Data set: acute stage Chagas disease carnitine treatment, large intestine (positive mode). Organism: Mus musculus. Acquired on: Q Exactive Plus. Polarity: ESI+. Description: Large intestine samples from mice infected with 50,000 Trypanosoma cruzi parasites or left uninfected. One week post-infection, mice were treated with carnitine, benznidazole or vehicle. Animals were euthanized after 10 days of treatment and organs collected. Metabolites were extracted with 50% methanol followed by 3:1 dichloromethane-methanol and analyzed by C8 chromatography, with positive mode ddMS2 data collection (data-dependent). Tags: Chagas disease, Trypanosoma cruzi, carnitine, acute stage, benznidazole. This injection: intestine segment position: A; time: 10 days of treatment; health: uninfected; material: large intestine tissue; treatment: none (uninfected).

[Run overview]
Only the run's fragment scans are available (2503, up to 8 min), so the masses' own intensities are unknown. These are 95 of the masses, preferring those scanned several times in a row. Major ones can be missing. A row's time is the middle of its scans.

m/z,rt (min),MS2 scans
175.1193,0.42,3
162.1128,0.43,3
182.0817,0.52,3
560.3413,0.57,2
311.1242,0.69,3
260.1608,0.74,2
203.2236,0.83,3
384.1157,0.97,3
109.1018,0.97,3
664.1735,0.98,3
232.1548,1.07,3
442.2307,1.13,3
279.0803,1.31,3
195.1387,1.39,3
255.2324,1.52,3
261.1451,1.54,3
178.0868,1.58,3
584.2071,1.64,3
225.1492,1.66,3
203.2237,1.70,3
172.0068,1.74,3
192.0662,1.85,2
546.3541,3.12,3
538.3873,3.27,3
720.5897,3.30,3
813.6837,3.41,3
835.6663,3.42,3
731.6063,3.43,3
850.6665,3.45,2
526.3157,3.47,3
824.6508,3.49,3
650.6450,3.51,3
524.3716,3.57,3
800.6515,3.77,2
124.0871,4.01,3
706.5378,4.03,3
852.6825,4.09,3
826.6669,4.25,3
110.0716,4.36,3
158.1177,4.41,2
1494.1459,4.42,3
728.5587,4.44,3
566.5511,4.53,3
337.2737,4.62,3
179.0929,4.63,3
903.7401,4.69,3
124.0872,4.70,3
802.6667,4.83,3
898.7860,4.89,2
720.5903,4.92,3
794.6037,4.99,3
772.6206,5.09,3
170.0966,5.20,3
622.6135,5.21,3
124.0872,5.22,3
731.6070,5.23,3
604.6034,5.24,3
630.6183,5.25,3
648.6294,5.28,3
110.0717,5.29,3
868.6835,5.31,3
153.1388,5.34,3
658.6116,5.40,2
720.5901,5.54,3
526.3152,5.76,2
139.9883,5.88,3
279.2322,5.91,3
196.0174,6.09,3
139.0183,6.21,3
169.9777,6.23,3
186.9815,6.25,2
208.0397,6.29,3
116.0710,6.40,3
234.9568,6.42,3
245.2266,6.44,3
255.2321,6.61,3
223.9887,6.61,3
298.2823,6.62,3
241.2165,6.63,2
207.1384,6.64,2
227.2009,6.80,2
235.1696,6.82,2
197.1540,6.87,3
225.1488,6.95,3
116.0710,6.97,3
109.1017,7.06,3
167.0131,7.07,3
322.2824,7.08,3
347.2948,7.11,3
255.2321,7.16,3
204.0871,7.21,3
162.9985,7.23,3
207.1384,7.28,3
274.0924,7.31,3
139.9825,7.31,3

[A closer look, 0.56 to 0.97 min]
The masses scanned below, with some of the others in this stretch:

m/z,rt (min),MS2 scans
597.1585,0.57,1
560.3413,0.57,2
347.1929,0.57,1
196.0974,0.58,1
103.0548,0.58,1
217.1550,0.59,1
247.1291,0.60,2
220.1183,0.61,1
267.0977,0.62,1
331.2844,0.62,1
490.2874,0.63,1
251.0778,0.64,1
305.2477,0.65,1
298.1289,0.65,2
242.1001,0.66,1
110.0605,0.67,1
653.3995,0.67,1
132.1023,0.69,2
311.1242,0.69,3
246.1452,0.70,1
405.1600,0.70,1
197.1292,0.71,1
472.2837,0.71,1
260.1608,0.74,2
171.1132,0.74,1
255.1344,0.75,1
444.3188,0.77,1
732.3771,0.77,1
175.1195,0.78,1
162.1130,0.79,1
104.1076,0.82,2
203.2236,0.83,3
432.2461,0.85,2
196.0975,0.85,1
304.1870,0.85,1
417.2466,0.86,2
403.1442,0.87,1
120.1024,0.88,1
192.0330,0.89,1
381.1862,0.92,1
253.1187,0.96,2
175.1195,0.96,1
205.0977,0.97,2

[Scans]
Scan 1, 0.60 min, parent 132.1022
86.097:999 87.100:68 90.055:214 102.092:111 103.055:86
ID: Composition C6H14NO2+; not identified further. Likely class: Carboxylic acids and derivatives. Possibly formed in the source.
Annotated peaks:
m/z 102.092 C5H12NO+
m/z 90.055 C3H8NO2+
m/z 86.097 C5H12N+

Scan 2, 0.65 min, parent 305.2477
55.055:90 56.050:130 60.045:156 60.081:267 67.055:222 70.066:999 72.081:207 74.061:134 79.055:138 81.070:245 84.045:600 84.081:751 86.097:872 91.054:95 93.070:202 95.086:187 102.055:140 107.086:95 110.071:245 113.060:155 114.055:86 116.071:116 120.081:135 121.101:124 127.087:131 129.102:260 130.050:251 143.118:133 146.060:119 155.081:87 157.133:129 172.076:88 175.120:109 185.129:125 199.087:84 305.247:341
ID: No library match. No formula scored well. Small ions: 121.101 C9H13+, 107.086 C8H11+, 102.055 C4H8NO2+, 95.086 C7H11+, 93.070 C7H9+, 91.054 C7H7+, 86.097 C5H12N+, 84.081 C5H10N+, 84.045 C4H6NO+, 81.070 C6H9+, 79.055 C6H7+, 74.061 C3H8NO+, 72.081 C4H10N+, 70.066 C4H8N+, 67.055 C5H7+, 60.081 C3H10N+, 60.045 C2H6NO+, 56.050 C3H6N+, 55.055 C4H7+.

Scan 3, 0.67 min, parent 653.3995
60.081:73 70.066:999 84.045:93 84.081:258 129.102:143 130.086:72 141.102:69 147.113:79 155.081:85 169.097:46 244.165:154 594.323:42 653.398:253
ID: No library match. No formula scored well. Small ions: 147.113 C6H15N2O2+, 84.081 C5H10N+, 84.045 C4H6NO+, 70.066 C4H8N+, 60.081 C3H10N+.

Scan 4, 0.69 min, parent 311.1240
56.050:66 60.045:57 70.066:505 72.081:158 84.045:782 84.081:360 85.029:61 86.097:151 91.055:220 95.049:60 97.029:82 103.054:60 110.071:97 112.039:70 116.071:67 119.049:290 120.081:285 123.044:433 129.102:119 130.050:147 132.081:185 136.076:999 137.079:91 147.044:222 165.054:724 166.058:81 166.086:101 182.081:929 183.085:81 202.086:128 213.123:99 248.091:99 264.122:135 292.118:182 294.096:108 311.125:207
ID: Level 3: C14H18N2O6 | [M+H]+ | Glutamyltyrosine or isomer | NC(CCC(=O)NC(Cc1ccc(O)cc1)C(=O)O)C(=O)O Could also be alpha-Glutamyl-Tyrosine (NC(CCC(=O)O)C(=O)NC(Cc1ccc(O)cc1)C(=O)O). Belongs to Carboxylic acids and derivatives.
Annotated peaks:
m/z 311.125 C14H19N2O6+ (precursor)
m/z 294.096 C14H16NO6+
m/z 248.091 C13H14NO4+
m/z 202.086 C12H12NO2+
m/z 182.081 C9H12NO3+
m/z 165.054 C9H9O3+
m/z 147.044 C9H7O2+
m/z 136.076 C8H10NO+
m/z 130.050 C5H8NO3+
m/z 123.044 C7H7O2+
m/z 119.049 C8H7O+
m/z 95.049 C6H7O+
m/z 91.055 C7H7+
m/z 84.045 C4H6NO+

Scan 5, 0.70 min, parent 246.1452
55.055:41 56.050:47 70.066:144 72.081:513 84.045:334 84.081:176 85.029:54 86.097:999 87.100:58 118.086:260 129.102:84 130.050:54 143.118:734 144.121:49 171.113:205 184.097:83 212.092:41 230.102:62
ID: Likely formula C10H19N3O4 ([M+H]+, ion C10H20N3O4+). Likely class: Carboxylic acids and derivatives. A better scan would help confirm this.
Annotated peaks:
m/z 184.097 C9H14NO3+
m/z 171.113 C8H15N2O2+
m/z 143.118 C7H15N2O+
m/z 130.050 C5H8NO3+
m/z 129.102 C6H13N2O+
m/z 118.086 C5H12NO2+
m/z 86.097 C5H12N+
m/z 85.029 C4H5O2+
m/z 84.081 C5H10N+
m/z 84.045 C4H6NO+
m/z 72.081 C4H10N+
m/z 70.066 C4H8N+
m/z 56.050 C3H6N+
m/z 55.055 C4H7+

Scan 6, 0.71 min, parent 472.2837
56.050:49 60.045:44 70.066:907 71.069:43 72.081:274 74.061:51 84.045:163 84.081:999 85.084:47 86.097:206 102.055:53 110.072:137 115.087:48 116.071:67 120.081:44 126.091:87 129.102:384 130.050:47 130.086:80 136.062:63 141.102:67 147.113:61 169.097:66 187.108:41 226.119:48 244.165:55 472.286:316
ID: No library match. Ranked ion formulas (unconfirmed): C23H42N3O5S+ 0.30. Small ions: 147.113 C6H15N2O2+, 116.071 C5H10NO2+, 102.055 C4H8NO2+, 86.097 C5H12N+, 84.081 C5H10N+, 84.045 C4H6NO+, 74.061 C3H8NO+, 72.081 C4H10N+, 70.066 C4H8N+.

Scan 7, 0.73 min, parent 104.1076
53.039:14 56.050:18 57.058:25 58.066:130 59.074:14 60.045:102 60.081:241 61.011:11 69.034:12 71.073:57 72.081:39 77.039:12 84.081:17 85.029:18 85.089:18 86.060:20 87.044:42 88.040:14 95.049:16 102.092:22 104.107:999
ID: Composition C5H14NO+; not identified further.
Annotated peaks:
m/z 104.107 C5H14NO+ (precursor)
m/z 72.081 C4H10N+
m/z 60.081 C3H10N+
m/z 60.045 C2H6NO+
m/z 58.066 C3H8N+
m/z 56.050 C3H6N+
m/z 53.039 C4H5+

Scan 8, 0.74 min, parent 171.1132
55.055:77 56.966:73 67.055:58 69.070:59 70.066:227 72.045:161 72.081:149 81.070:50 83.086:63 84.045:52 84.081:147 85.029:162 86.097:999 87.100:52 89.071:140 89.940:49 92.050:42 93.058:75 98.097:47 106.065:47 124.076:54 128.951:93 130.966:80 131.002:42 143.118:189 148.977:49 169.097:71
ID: Composition C8H15N2O2+; not identified further.
Annotated peaks:
m/z 143.118 C7H15N2O+
m/z 124.076 C7H10NO+
m/z 106.065 C7H8N+
m/z 98.097 C6H12N+
m/z 92.050 C6H6N+
m/z 89.071 C3H9N2O+
m/z 86.097 C5H12N+
m/z 85.029 C4H5O2+
m/z 84.081 C5H10N+
m/z 84.045 C4H6NO+
m/z 83.086 C6H11+
m/z 81.070 C6H9+
m/z 72.081 C4H10N+
m/z 72.045 C3H6NO+
m/z 70.066 C4H8N+
m/z 69.070 C5H9+
m/z 67.055 C5H7+
m/z 55.055 C4H7+
Possible structures (probability):
Gly-Ile, CCC(C)C(NC(=O)CN)C(=O)O as [M+H-H2O]+, p=0.12
3-(2-methylpropyl)piperazine-2,5-dione, CC(C)CC1NC(=O)CNC1=O as [M+H]+, p=0.08
2-methyl-5-propan-2-yl-2,5-dihydropyrazine-3,6-diol, CC1N=C(O)C(C(C)C)N=C1O as [M+H]+, p=0.04
CCC(C)C1NC(=O)CNC1=O as [M+H]+, p=0.04
not listed, p=0.72

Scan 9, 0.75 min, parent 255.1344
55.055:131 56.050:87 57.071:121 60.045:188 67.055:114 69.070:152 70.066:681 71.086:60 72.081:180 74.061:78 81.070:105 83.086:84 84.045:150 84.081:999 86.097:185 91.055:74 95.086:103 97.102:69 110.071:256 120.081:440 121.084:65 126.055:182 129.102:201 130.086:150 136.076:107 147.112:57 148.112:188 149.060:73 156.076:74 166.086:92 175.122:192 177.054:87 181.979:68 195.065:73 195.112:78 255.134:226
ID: Composition C12H19N2O4+; not identified further. Another ion of the same compound would help confirm this.
Annotated peaks:
m/z 255.134 C12H19N2O4+ (precursor)
m/z 195.112 C10H15N2O2+
m/z 195.065 C10H11O4+
m/z 177.054 C10H9O3+
m/z 175.122 C11H15N2+
m/z 166.086 C9H12NO2+
m/z 149.060 C9H9O2+
m/z 148.112 C10H14N+
m/z 147.112 C6H15N2O2+
m/z 136.076 C8H10NO+
m/z 130.086 C6H12NO2+
m/z 129.102 C6H13N2O+
m/z 126.055 C6H8NO2+
m/z 120.081 C8H10N+
m/z 97.102 C7H13+
m/z 95.086 C7H11+
m/z 91.055 C7H7+
m/z 86.097 C5H12N+
m/z 84.081 C5H10N+
m/z 84.045 C4H6NO+
m/z 83.086 C6H11+
m/z 81.070 C6H9+
m/z 74.061 C3H8NO+
m/z 72.081 C4H10N+
m/z 71.086 C5H11+
m/z 70.066 C4H8N+
m/z 69.070 C5H9+
m/z 67.055 C5H7+
m/z 60.045 C2H6NO+
m/z 57.071 C4H9+
m/z 56.050 C3H6N+
m/z 55.055 C4H7+

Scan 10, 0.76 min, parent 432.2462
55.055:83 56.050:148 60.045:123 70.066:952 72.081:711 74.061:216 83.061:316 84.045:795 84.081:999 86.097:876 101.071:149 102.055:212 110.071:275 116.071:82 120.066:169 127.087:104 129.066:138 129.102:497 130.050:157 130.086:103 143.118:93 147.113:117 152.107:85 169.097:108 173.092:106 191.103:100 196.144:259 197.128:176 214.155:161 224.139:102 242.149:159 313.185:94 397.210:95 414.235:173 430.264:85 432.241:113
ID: Likely formula C18H33N5O7 ([M+H]+, ion C18H34N5O7+).
Annotated peaks:
m/z 432.241 C18H34N5O7+ (precursor)
m/z 414.235 C18H32N5O6+
m/z 397.210 C18H29N4O6+
m/z 242.149 C11H20N3O3+
m/z 224.139 C11H18N3O2+
m/z 214.155 C10H20N3O2+
m/z 197.128 C10H17N2O2+
m/z 196.144 C10H18N3O+
m/z 191.103 C7H15N2O4+
m/z 173.092 C7H13N2O3+
m/z 169.097 C8H13N2O2+
m/z 152.107 C9H14NO+
m/z 147.113 C6H15N2O2+
m/z 143.118 C7H15N2O+
m/z 130.086 C6H12NO2+
m/z 130.050 C5H8NO3+
m/z 129.102 C6H13N2O+
m/z 129.066 C5H9N2O2+
m/z 127.087 C6H11N2O+
m/z 120.066 C4H10NO3+
m/z 116.071 C5H10NO2+
m/z 110.071 C5H8N3+
m/z 102.055 C4H8NO2+
m/z 101.071 C4H9N2O+
m/z 86.097 C5H12N+
m/z 84.081 C5H10N+
m/z 84.045 C4H6NO+
m/z 83.061 C4H7N2+
m/z 74.061 C3H8NO+
m/z 72.081 C4H10N+
m/z 70.066 C4H8N+
m/z 60.045 C2H6NO+
m/z 56.050 C3H6N+
m/z 55.055 C4H7+
Possible structures for C18H33N5O7 [M+H]+ (probability):
CC(C)CC(NC(=O)C(N)CCC(N)=O)C(=O)NC(C)C(=O)NC(C(=O)O)C(C)O (in silico), p=0.14
CCC(C)C(NC(=O)C(N)CCC(N)=O)C(=O)NC(C)C(=O)NC(C(=O)O)C(C)O (in silico), p=0.04
not listed, p=0.82

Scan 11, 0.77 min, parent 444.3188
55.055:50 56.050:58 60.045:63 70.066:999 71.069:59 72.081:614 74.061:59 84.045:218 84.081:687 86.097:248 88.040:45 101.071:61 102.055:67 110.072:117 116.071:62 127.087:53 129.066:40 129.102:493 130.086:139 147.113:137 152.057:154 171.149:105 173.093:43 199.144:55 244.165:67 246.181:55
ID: Likely formula C21H41N5O5 ([M+H]+, ion C21H42N5O5+). Likely class: Polypeptides.
Annotated peaks:
m/z 246.181 C11H24N3O3+
m/z 244.165 C11H22N3O3+
m/z 199.144 C10H19N2O2+
m/z 173.093 C7H13N2O3+
m/z 171.149 C9H19N2O+
m/z 147.113 C6H15N2O2+
m/z 130.086 C6H12NO2+
m/z 129.102 C6H13N2O+
m/z 129.066 C5H9N2O2+
m/z 127.087 C6H11N2O+
m/z 116.071 C5H10NO2+
m/z 110.072 C5H8N3+
m/z 102.055 C4H8NO2+
m/z 101.071 C4H9N2O+
m/z 88.040 C3H6NO2+
m/z 86.097 C5H12N+
m/z 84.081 C5H10N+
m/z 84.045 C4H6NO+
m/z 74.061 C3H8NO+
m/z 72.081 C4H10N+
m/z 70.066 C4H8N+
m/z 60.045 C2H6NO+
m/z 56.050 C3H6N+
m/z 55.055 C4H7+
Possible structures for C21H41N5O5 [M+H]+ (probability):
CC(C)C(N)C(=O)NC(C(=O)NC(C(=O)NC(CCCCN)C(=O)O)C(C)C)C(C)C (in silico), p=0.16
not listed, p=0.84

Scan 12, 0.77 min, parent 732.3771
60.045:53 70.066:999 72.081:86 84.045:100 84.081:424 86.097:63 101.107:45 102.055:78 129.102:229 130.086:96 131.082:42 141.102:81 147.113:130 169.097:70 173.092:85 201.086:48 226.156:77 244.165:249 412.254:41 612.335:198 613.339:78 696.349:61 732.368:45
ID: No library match. No formula scored well. Small ions: 173.092 C7H13N2O3+, 147.113 C6H15N2O2+, 102.055 C4H8NO2+, 86.097 C5H12N+, 84.081 C5H10N+, 84.045 C4H6NO+, 72.081 C4H10N+, 70.066 C4H8N+, 60.045 C2H6NO+.

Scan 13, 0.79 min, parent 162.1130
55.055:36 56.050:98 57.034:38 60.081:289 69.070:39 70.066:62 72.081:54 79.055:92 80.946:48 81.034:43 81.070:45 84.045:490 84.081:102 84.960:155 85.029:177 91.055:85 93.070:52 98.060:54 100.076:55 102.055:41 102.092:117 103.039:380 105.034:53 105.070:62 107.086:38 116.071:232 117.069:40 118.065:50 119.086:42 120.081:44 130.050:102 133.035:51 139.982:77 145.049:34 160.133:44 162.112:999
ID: Composition C7H16NO3+; not identified further.
Annotated peaks:
m/z 162.112 C7H16NO3+ (precursor)
m/z 116.071 C5H10NO2+
m/z 103.039 C4H7O3+
m/z 102.092 C5H12NO+
m/z 102.055 C4H8NO2+
m/z 100.076 C5H10NO+
m/z 98.060 C5H8NO+
m/z 91.055 C7H7+
m/z 85.029 C4H5O2+
m/z 84.081 C5H10N+
m/z 84.045 C4H6NO+
m/z 81.070 C6H9+
m/z 81.034 C5H5O+
m/z 79.055 C6H7+
m/z 72.081 C4H10N+
m/z 70.066 C4H8N+
m/z 69.070 C5H9+
m/z 60.081 C3H10N+
m/z 57.034 C3H5O+
m/z 56.050 C3H6N+
m/z 55.055 C4H7+

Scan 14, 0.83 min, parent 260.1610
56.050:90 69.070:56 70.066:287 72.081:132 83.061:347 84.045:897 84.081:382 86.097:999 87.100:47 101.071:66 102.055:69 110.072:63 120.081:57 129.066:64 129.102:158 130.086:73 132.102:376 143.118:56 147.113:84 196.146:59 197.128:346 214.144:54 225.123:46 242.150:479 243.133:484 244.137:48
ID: Likely formula C11H21N3O4 ([M+H]+, ion C11H22N3O4+). Likely class: Carboxylic acids and derivatives.
Annotated peaks:
m/z 243.133 C11H19N2O4+
m/z 242.150 C11H20N3O3+
m/z 225.123 C11H17N2O3+
m/z 197.128 C10H17N2O2+
m/z 196.146 C10H18N3O+
m/z 147.113 C6H15N2O2+
m/z 143.118 C7H15N2O+
m/z 132.102 C6H14NO2+
m/z 130.086 C6H12NO2+
m/z 129.102 C6H13N2O+
m/z 129.066 C5H9N2O2+
m/z 120.081 C8H10N+
m/z 110.072 C5H8N3+
m/z 102.055 C4H8NO2+
m/z 101.071 C4H9N2O+
m/z 86.097 C5H12N+
m/z 84.081 C5H10N+
m/z 84.045 C4H6NO+
m/z 83.061 C4H7N2+
m/z 72.081 C4H10N+
m/z 70.066 C4H8N+
m/z 69.070 C5H9+
m/z 56.050 C3H6N+
Possible structures for C11H21N3O4 [M+H]+ (probability):
Gln-Ile, CCC(C)C(NC(=O)C(N)CCC(N)=O)C(=O)O, p=0.10
Gln-Leu, CC(C)CC(NC(=O)C(N)CCC(N)=O)C(=O)O, p=0.06
not listed, p=0.84

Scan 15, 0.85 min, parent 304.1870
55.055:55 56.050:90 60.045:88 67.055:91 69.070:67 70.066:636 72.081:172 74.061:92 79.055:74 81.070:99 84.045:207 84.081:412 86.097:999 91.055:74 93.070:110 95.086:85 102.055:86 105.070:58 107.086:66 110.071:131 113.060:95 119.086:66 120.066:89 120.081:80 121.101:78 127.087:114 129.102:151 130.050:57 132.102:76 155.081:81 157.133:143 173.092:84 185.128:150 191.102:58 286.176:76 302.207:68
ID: Likely formula C13H25N3O5 ([M+H]+, ion C13H26N3O5+).
Annotated peaks:
m/z 286.176 C13H24N3O4+
m/z 191.102 C7H15N2O4+
m/z 185.128 C9H17N2O2+
m/z 173.092 C7H13N2O3+
m/z 157.133 C8H17N2O+
m/z 155.081 C7H11N2O2+
m/z 132.102 C6H14NO2+
m/z 130.050 C5H8NO3+
m/z 129.102 C6H13N2O+
m/z 127.087 C6H11N2O+
m/z 121.101 C9H13+
m/z 120.081 C8H10N+
m/z 120.066 C4H10NO3+
m/z 119.086 C9H11+
m/z 113.060 C6H9O2+
m/z 110.071 C5H8N3+
m/z 107.086 C8H11+
m/z 105.070 C8H9+
m/z 102.055 C4H8NO2+
m/z 95.086 C7H11+
m/z 93.070 C7H9+
m/z 91.055 C7H7+
m/z 86.097 C5H12N+
m/z 84.081 C5H10N+
m/z 84.045 C4H6NO+
m/z 81.070 C6H9+
m/z 79.055 C6H7+
m/z 74.061 C3H8NO+
m/z 72.081 C4H10N+
m/z 70.066 C4H8N+
m/z 69.070 C5H9+
m/z 67.055 C5H7+
m/z 60.045 C2H6NO+
m/z 56.050 C3H6N+
m/z 55.055 C4H7+

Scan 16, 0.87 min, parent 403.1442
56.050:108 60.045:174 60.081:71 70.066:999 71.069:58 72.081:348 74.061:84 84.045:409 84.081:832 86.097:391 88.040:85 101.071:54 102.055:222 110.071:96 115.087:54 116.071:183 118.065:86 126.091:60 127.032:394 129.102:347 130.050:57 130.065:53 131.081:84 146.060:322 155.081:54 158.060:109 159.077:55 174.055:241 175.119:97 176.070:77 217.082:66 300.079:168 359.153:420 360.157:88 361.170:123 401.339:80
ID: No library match. Ranked ion formulas (unconfirmed): C19H23N4O4S+ 0.38. Small ions: 159.077 C6H11N2O3+, 131.081 C5H11N2O2+, 130.065 C9H8N+, 130.050 C5H8NO3+, 118.065 C8H8N+, 116.071 C5H10NO2+, 115.087 C5H11N2O+, 110.071 C5H8N3+, 102.055 C4H8NO2+, 101.071 C4H9N2O+, 88.040 C3H6NO2+, 86.097 C5H12N+, 84.081 C5H10N+, 84.045 C4H6NO+, 74.061 C3H8NO+, 72.081 C4H10N+, 70.066 C4H8N+, 60.081 C3H10N+, 60.045 C2H6NO+, 56.050 C3H6N+.

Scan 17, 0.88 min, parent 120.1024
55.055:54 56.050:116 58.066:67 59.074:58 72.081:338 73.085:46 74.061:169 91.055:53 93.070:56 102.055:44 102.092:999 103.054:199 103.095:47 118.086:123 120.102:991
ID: Composition C5H14NO2+; not identified further.
Annotated peaks:
m/z 120.102 C5H14NO2+ (precursor)
m/z 102.092 C5H12NO+
m/z 74.061 C3H8NO+
m/z 72.081 C4H10N+
m/z 58.066 C3H8N+
m/z 56.050 C3H6N+
m/z 55.055 C4H7+

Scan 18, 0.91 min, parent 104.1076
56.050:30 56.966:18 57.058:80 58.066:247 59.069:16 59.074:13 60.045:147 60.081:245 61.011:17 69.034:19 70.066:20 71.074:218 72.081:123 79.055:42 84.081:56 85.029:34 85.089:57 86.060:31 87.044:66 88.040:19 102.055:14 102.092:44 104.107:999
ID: Composition C5H14NO+; not identified further.
Annotated peaks:
m/z 104.107 C5H14NO+ (precursor)
m/z 72.081 C4H10N+
m/z 70.066 C4H8N+
m/z 60.081 C3H10N+
m/z 60.045 C2H6NO+
m/z 58.066 C3H8N+
m/z 56.050 C3H6N+

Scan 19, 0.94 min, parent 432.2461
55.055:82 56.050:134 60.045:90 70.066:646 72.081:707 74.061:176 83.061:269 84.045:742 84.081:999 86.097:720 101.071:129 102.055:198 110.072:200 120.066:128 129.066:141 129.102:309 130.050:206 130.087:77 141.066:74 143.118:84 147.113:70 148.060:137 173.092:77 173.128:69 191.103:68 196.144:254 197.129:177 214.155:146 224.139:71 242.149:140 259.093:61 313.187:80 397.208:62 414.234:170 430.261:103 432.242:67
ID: Likely formula C18H33N5O7 ([M+H]+, ion C18H34N5O7+).
Annotated peaks:
m/z 432.242 C18H34N5O7+ (precursor)
m/z 414.234 C18H32N5O6+
m/z 397.208 C18H29N4O6+
m/z 313.187 C14H25N4O4+
m/z 259.093 C10H15N2O6+
m/z 242.149 C11H20N3O3+
m/z 224.139 C11H18N3O2+
m/z 214.155 C10H20N3O2+
m/z 197.129 C10H17N2O2+
m/z 196.144 C10H18N3O+
m/z 191.103 C7H15N2O4+
m/z 173.128 C8H17N2O2+
m/z 173.092 C7H13N2O3+
m/z 148.060 C5H10NO4+
m/z 147.113 C6H15N2O2+
m/z 143.118 C7H15N2O+
m/z 141.066 C6H9N2O2+
m/z 130.087 C6H12NO2+
m/z 130.050 C5H8NO3+
m/z 129.102 C6H13N2O+
m/z 129.066 C5H9N2O2+
m/z 120.066 C4H10NO3+
m/z 110.072 C5H8N3+
m/z 102.055 C4H8NO2+
m/z 101.071 C4H9N2O+
m/z 86.097 C5H12N+
m/z 84.081 C5H10N+
m/z 84.045 C4H6NO+
m/z 83.061 C4H7N2+
m/z 74.061 C3H8NO+
m/z 72.081 C4H10N+
m/z 70.066 C4H8N+
m/z 60.045 C2H6NO+
m/z 56.050 C3H6N+
m/z 55.055 C4H7+
Possible structures for C18H33N5O7 [M+H]+ (probability):
CC(C)CC(NC(=O)C(N)CCC(N)=O)C(=O)NC(C)C(=O)NC(C(=O)O)C(C)O (in silico), p=0.14
CCC(C)C(NC(=O)C(N)CCC(N)=O)C(=O)NC(C)C(=O)NC(C(=O)O)C(C)O (in silico), p=0.04
not listed, p=0.82

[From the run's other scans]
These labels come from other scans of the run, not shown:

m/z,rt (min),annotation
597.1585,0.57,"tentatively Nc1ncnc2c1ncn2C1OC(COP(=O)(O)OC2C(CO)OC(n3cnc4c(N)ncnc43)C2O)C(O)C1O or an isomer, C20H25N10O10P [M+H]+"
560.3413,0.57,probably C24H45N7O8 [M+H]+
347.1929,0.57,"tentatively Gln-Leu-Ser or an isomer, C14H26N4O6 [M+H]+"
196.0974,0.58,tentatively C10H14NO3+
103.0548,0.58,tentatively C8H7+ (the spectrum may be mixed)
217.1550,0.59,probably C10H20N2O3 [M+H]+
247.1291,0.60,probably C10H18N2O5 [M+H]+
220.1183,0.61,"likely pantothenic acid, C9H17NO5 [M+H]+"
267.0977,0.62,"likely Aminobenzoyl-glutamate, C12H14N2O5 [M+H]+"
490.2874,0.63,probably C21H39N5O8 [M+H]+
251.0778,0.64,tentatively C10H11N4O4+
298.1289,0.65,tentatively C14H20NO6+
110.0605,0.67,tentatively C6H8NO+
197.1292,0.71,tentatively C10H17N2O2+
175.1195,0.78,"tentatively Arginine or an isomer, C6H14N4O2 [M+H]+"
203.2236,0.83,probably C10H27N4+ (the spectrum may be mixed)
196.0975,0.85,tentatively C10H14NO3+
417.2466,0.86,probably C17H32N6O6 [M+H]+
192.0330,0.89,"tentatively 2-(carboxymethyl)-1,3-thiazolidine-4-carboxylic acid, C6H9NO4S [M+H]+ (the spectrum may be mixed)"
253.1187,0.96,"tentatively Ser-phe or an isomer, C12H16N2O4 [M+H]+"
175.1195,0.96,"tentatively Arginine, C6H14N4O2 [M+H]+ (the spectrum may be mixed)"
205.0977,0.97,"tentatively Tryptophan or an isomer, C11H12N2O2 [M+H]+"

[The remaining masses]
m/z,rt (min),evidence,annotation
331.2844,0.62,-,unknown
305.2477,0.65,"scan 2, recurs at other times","unknown (perhaps background, or a peak's tail)"
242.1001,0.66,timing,probably [M+Na]+ of the molecule that gives 220.1183 (likely pantothenic acid)
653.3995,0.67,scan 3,unknown
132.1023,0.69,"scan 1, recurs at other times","C6H14NO2+ (perhaps background, or a peak's tail)"
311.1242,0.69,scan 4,"tentatively Glutamyltyrosine or an isomer, C14H18N2O6 [M+H]+"
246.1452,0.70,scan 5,probably C10H19N3O4 [M+H]+
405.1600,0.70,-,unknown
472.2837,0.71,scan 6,unknown
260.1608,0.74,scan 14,probably C11H21N3O4 [M+H]+
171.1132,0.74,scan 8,C8H15N2O2+
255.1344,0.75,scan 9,probably C12H19N2O4+
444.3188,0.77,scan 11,probably C21H41N5O5 [M+H]+
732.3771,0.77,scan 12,unknown
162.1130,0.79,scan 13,C7H16NO3+
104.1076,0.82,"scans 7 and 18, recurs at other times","C5H14NO+ (perhaps background, or a peak's tail)"
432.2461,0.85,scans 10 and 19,probably C18H33N5O7 [M+H]+
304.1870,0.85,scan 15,probably C13H25N3O5 [M+H]+
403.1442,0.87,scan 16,unknown
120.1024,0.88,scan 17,C5H14NO2+
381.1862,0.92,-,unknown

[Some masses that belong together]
- At 0.61 min, 2 masses probably come from one molecule, likely pantothenic acid (C9H17NO5): 220.1183 [M+H]+ and 242.1001 [M+Na]+.